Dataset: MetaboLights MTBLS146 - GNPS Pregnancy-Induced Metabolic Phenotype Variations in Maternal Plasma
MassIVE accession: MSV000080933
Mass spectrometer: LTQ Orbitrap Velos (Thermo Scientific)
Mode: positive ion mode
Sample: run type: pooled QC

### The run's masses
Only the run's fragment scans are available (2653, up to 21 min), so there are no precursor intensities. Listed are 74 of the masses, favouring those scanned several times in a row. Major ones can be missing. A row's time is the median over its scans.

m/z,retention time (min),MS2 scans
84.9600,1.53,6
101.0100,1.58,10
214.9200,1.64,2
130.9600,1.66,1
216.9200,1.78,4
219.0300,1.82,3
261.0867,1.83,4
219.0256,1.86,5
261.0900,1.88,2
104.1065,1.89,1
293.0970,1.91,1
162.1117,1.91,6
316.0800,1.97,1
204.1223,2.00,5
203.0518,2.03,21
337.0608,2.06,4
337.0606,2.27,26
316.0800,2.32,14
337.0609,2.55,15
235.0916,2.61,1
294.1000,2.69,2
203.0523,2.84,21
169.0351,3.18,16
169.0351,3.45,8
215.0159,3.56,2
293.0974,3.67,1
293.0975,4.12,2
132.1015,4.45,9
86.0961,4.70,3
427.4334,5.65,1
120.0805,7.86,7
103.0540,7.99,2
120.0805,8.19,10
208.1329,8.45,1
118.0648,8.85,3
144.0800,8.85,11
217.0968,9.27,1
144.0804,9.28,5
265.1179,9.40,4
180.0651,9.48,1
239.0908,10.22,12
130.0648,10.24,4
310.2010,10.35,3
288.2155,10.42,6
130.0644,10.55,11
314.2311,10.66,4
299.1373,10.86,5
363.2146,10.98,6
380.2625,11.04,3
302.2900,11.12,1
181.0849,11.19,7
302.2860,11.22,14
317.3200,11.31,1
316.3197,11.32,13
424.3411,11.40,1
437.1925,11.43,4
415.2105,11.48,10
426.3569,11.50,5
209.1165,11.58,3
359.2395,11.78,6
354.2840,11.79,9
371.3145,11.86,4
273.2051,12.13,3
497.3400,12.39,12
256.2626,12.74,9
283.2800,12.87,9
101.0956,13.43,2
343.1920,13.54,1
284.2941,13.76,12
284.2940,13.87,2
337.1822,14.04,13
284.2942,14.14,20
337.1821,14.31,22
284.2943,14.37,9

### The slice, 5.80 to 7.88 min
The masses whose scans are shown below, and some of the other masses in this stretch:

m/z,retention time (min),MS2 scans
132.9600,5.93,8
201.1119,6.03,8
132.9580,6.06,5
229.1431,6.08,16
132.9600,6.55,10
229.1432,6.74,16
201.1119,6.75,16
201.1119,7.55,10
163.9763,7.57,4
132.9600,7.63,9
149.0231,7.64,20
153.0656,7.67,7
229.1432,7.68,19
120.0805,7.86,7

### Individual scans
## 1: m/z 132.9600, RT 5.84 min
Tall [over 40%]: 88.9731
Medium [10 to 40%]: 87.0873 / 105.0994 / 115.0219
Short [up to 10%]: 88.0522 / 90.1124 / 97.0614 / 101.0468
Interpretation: Likely inorganic or metal-containing ion. This scan alone may not settle the call.

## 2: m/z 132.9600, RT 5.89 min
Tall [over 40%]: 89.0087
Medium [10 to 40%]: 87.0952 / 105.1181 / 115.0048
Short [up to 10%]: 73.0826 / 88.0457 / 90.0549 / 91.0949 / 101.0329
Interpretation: Likely inorganic or metal-containing ion. This scan alone may not settle the call.

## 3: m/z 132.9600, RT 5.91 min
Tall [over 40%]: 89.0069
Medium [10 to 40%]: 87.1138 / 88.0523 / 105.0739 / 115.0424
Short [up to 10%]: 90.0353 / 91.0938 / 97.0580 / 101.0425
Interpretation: Likely inorganic or metal-containing ion. This scan alone may not settle the call.

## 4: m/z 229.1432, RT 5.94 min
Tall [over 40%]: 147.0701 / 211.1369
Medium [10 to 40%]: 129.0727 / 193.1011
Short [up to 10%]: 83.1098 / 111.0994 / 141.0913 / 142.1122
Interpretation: The ion is C12H21O4+. This scan alone may not settle the call. Much of the strong signal is not assigned to this ion.

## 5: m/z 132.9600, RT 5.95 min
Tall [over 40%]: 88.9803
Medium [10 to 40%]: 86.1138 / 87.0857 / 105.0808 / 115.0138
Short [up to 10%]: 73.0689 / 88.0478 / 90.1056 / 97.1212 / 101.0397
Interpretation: Likely inorganic or metal-containing ion. This scan alone may not settle the call.

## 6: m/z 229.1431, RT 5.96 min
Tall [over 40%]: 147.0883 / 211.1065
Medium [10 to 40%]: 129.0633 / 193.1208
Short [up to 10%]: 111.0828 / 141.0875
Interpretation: Best ion formula, uncertain: C12H21O4+. This scan alone may not settle the call. Much of the strong signal is not assigned to this ion.

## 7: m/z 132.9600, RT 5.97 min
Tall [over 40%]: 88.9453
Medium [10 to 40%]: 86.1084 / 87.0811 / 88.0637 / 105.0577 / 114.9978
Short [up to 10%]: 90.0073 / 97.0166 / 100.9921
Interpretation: Likely inorganic or metal-containing ion. This scan alone may not settle the call.

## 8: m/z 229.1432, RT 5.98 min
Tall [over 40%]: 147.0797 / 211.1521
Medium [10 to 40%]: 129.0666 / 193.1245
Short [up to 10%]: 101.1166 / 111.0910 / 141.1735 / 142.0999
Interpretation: Best ion formula, uncertain: C12H21O4+. This scan alone may not settle the call. Much of the strong signal is not assigned to this ion.

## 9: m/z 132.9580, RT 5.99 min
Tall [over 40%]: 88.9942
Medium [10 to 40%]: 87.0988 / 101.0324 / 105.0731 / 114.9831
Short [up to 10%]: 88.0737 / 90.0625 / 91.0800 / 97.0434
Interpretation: Likely inorganic or metal-containing ion. This scan alone may not settle the call.

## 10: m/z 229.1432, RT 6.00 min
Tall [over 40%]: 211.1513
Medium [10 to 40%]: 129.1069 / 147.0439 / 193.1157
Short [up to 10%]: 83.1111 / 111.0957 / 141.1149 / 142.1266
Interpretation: Best ion formula, uncertain: C12H21O4+. This scan alone may not settle the call. Much of the strong signal is not assigned to this ion.

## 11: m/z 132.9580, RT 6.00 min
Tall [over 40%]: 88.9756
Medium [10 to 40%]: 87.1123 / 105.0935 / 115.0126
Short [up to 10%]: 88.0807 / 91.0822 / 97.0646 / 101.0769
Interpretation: Likely inorganic or metal-containing ion. This scan alone may not settle the call.

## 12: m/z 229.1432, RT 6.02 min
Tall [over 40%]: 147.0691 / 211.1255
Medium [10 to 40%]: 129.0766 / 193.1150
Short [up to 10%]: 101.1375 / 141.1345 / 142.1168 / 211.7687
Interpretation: Best ion formula, uncertain: C12H21O4+. Much of the strong signal is not assigned to this ion.

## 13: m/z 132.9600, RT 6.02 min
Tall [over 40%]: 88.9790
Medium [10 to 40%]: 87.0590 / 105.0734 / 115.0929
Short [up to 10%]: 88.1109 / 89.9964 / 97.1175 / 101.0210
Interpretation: Likely inorganic or metal-containing ion. This scan alone may not settle the call.

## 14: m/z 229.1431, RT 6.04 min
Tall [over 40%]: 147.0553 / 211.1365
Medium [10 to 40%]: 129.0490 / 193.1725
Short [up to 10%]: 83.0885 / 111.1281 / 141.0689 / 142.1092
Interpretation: Best ion formula, uncertain: C12H21O4+. This scan alone may not settle the call.

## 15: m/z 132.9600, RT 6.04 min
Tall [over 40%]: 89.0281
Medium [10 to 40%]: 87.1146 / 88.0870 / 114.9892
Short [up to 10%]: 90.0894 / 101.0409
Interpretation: Likely inorganic or metal-containing ion. This scan alone may not settle the call.

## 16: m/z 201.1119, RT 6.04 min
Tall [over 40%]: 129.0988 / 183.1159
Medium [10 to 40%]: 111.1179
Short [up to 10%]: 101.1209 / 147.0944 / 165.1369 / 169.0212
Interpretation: Best ion formula, uncertain: C10H17O4+. This scan alone may not settle the call. Much of the strong signal is not assigned to this ion.

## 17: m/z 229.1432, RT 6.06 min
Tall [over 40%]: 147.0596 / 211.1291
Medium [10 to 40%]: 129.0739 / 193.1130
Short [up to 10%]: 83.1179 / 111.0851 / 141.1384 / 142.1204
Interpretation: Best ion formula, uncertain: C12H21O4+. This scan alone may not settle the call.

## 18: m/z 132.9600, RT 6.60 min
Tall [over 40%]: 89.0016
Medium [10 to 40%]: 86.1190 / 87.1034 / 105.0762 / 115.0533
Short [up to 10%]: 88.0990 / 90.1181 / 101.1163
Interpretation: Likely inorganic or metal-containing ion. This scan alone may not settle the call.

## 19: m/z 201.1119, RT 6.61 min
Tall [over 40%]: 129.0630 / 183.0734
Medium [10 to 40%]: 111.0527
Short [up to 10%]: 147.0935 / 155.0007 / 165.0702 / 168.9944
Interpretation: Best ion formula, uncertain: C10H17O4+. This scan alone may not settle the call. Much of the strong signal is not assigned to this ion.

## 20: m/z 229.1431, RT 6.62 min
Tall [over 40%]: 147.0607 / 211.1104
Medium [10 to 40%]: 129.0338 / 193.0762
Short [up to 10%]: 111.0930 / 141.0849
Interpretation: The ion is C12H21O4+. This scan alone may not settle the call. Much of the strong signal is not assigned to this ion.

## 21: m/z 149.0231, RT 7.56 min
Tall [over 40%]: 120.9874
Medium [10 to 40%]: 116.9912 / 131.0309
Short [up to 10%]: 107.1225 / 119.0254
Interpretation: Best ion formula, uncertain: C8H5O3+. This scan alone may not settle the call. Much of the strong signal is not assigned to this ion.

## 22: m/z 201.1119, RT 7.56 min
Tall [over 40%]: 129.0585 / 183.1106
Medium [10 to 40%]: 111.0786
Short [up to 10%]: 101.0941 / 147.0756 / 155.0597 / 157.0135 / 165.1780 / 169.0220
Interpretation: Best ion formula, uncertain: C10H17O4+. This scan alone may not settle the call. Much of the strong signal is not assigned to this ion.

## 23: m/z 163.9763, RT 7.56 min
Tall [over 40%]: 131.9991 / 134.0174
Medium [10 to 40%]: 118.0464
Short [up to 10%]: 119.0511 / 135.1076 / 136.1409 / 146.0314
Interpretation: Likely inorganic or metal-containing ion. This scan alone may not settle the call.

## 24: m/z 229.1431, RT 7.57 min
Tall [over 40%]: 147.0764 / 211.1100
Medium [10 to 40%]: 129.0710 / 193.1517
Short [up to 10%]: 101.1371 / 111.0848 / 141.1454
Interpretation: Best ion formula, uncertain: C12H21O4+. This scan alone may not settle the call. Much of the strong signal is not assigned to this ion.

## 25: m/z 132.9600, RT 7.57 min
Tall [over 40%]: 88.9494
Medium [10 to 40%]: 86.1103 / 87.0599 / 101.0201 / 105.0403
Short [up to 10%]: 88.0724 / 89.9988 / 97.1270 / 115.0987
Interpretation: Likely inorganic or metal-containing ion. This scan alone may not settle the call.

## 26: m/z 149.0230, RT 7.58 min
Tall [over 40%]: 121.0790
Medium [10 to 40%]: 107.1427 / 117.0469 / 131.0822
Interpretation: Best ion formula, uncertain: C8H5O3+. This scan alone may not settle the call. Much of the strong signal is not assigned to this ion.

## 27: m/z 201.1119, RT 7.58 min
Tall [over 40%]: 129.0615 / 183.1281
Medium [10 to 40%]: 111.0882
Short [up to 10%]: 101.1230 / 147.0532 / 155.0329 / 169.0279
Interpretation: Best ion formula, uncertain: C10H17O4+. This scan alone may not settle the call. Much of the strong signal is not assigned to this ion.

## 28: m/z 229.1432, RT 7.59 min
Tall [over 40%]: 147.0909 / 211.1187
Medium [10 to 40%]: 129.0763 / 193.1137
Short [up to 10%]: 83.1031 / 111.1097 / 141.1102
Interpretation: The ion is C12H21O4+. This scan alone may not settle the call. Much of the strong signal is not assigned to this ion.

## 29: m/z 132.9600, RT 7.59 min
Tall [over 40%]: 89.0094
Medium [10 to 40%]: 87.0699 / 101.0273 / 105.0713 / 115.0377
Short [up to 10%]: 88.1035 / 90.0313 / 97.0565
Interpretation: Likely inorganic or metal-containing ion. This scan alone may not settle the call.

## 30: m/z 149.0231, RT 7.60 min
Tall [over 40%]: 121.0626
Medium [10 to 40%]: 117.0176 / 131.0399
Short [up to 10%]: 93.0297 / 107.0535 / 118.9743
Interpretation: Best ion formula, uncertain: C8H5O3+. This scan alone may not settle the call. Much of the strong signal is not assigned to this ion.

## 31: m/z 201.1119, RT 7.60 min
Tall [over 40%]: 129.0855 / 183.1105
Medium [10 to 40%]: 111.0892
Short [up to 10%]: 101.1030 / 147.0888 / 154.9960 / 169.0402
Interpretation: Best ion formula, uncertain: C10H17O4+. This scan alone may not settle the call. Much of the strong signal is not assigned to this ion.

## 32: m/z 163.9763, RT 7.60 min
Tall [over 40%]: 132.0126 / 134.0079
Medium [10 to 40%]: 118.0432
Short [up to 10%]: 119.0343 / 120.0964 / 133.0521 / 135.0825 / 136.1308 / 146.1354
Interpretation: Likely inorganic or metal-containing ion. This scan alone may not settle the call.

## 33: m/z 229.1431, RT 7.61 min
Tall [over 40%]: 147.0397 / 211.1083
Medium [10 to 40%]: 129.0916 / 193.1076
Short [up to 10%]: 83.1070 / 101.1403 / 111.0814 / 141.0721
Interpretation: Best ion formula, uncertain: C12H21O4+. This scan alone may not settle the call. Much of the strong signal is not assigned to this ion.

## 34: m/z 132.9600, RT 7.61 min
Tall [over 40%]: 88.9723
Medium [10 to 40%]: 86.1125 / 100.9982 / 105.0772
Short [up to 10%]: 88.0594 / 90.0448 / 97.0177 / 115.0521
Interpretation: Likely inorganic or metal-containing ion. This scan alone may not settle the call.

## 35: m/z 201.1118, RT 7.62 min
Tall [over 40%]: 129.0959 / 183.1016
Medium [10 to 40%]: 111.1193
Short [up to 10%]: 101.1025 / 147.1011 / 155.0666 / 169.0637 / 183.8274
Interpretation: Best ion formula, uncertain: C10H17O4+. This scan alone may not settle the call. Much of the strong signal is not assigned to this ion.

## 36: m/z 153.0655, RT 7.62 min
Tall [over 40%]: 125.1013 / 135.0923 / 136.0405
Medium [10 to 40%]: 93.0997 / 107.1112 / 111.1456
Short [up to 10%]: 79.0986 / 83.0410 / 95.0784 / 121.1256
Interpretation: [M+H]+ of C7H8N2O2; a weak lead is N1-Methyl-4-pyridone-3-carboxamide, Cn1ccc(=O)c(C(N)=O)c1 or something close to it. Much of the strong signal is not assigned to this ion.

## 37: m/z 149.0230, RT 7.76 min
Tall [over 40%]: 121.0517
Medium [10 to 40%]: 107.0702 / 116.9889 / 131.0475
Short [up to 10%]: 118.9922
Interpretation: Best ion formula, uncertain: C8H5O3+. This scan alone may not settle the call. Much of the strong signal is not assigned to this ion.

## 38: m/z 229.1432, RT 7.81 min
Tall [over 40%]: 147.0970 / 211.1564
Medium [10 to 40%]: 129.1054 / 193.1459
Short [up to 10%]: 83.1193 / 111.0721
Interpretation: Best ion formula, uncertain: C12H21O4+. This scan alone may not settle the call. Much of the strong signal is not assigned to this ion.

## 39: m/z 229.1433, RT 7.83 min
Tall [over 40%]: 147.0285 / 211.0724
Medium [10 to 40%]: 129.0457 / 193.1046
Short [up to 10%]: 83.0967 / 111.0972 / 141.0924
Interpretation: Best ion formula, uncertain: C12H21O4+. This scan alone may not settle the call. Much of the strong signal is not assigned to this ion.

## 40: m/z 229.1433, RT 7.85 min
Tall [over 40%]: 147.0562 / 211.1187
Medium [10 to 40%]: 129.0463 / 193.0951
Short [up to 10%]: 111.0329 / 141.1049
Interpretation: The ion is C12H21O4+. This scan alone may not settle the call. Much of the strong signal is not assigned to this ion.

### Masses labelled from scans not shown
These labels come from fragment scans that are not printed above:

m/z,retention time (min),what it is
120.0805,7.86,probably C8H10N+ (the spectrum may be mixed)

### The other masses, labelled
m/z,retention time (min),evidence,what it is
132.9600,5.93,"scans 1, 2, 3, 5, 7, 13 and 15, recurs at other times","probably an inorganic or metal-containing ion (perhaps background, or a peak's tail)"
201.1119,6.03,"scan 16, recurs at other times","tentatively C10H17O4+ (the spectrum may be mixed) (perhaps background, or a peak's tail)"
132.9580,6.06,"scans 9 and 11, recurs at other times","probably an inorganic or metal-containing ion (perhaps background, or a peak's tail)"
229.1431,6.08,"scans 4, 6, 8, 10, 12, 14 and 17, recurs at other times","probably C12H21O4+ (the spectrum may be mixed) (perhaps background, or a peak's tail)"
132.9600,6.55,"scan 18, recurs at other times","probably an inorganic or metal-containing ion (perhaps background, or a peak's tail)"
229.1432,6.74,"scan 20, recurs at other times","probably C12H21O4+ (the spectrum may be mixed) (perhaps background, or a peak's tail)"
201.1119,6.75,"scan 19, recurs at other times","tentatively C10H17O4+ (the spectrum may be mixed) (perhaps background, or a peak's tail)"
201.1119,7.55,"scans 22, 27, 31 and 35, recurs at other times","tentatively C10H17O4+ (the spectrum may be mixed) (perhaps background, or a peak's tail)"
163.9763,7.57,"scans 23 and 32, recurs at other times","probably an inorganic or metal-containing ion (perhaps background, or a peak's tail)"
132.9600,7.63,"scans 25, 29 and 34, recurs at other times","probably an inorganic or metal-containing ion (perhaps background, or a peak's tail)"
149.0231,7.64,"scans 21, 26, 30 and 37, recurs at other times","tentatively C8H5O3+ (the spectrum may be mixed) (perhaps background, or a peak's tail)"
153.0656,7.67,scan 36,"tentatively N1-Methyl-4-pyridone-3-carboxamide or an isomer, C7H8N2O2 [M+H]+ (the spectrum may be mixed)"
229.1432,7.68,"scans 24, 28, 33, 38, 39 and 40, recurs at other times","tentatively C12H21O4+ (the spectrum may be mixed) (perhaps background, or a peak's tail)"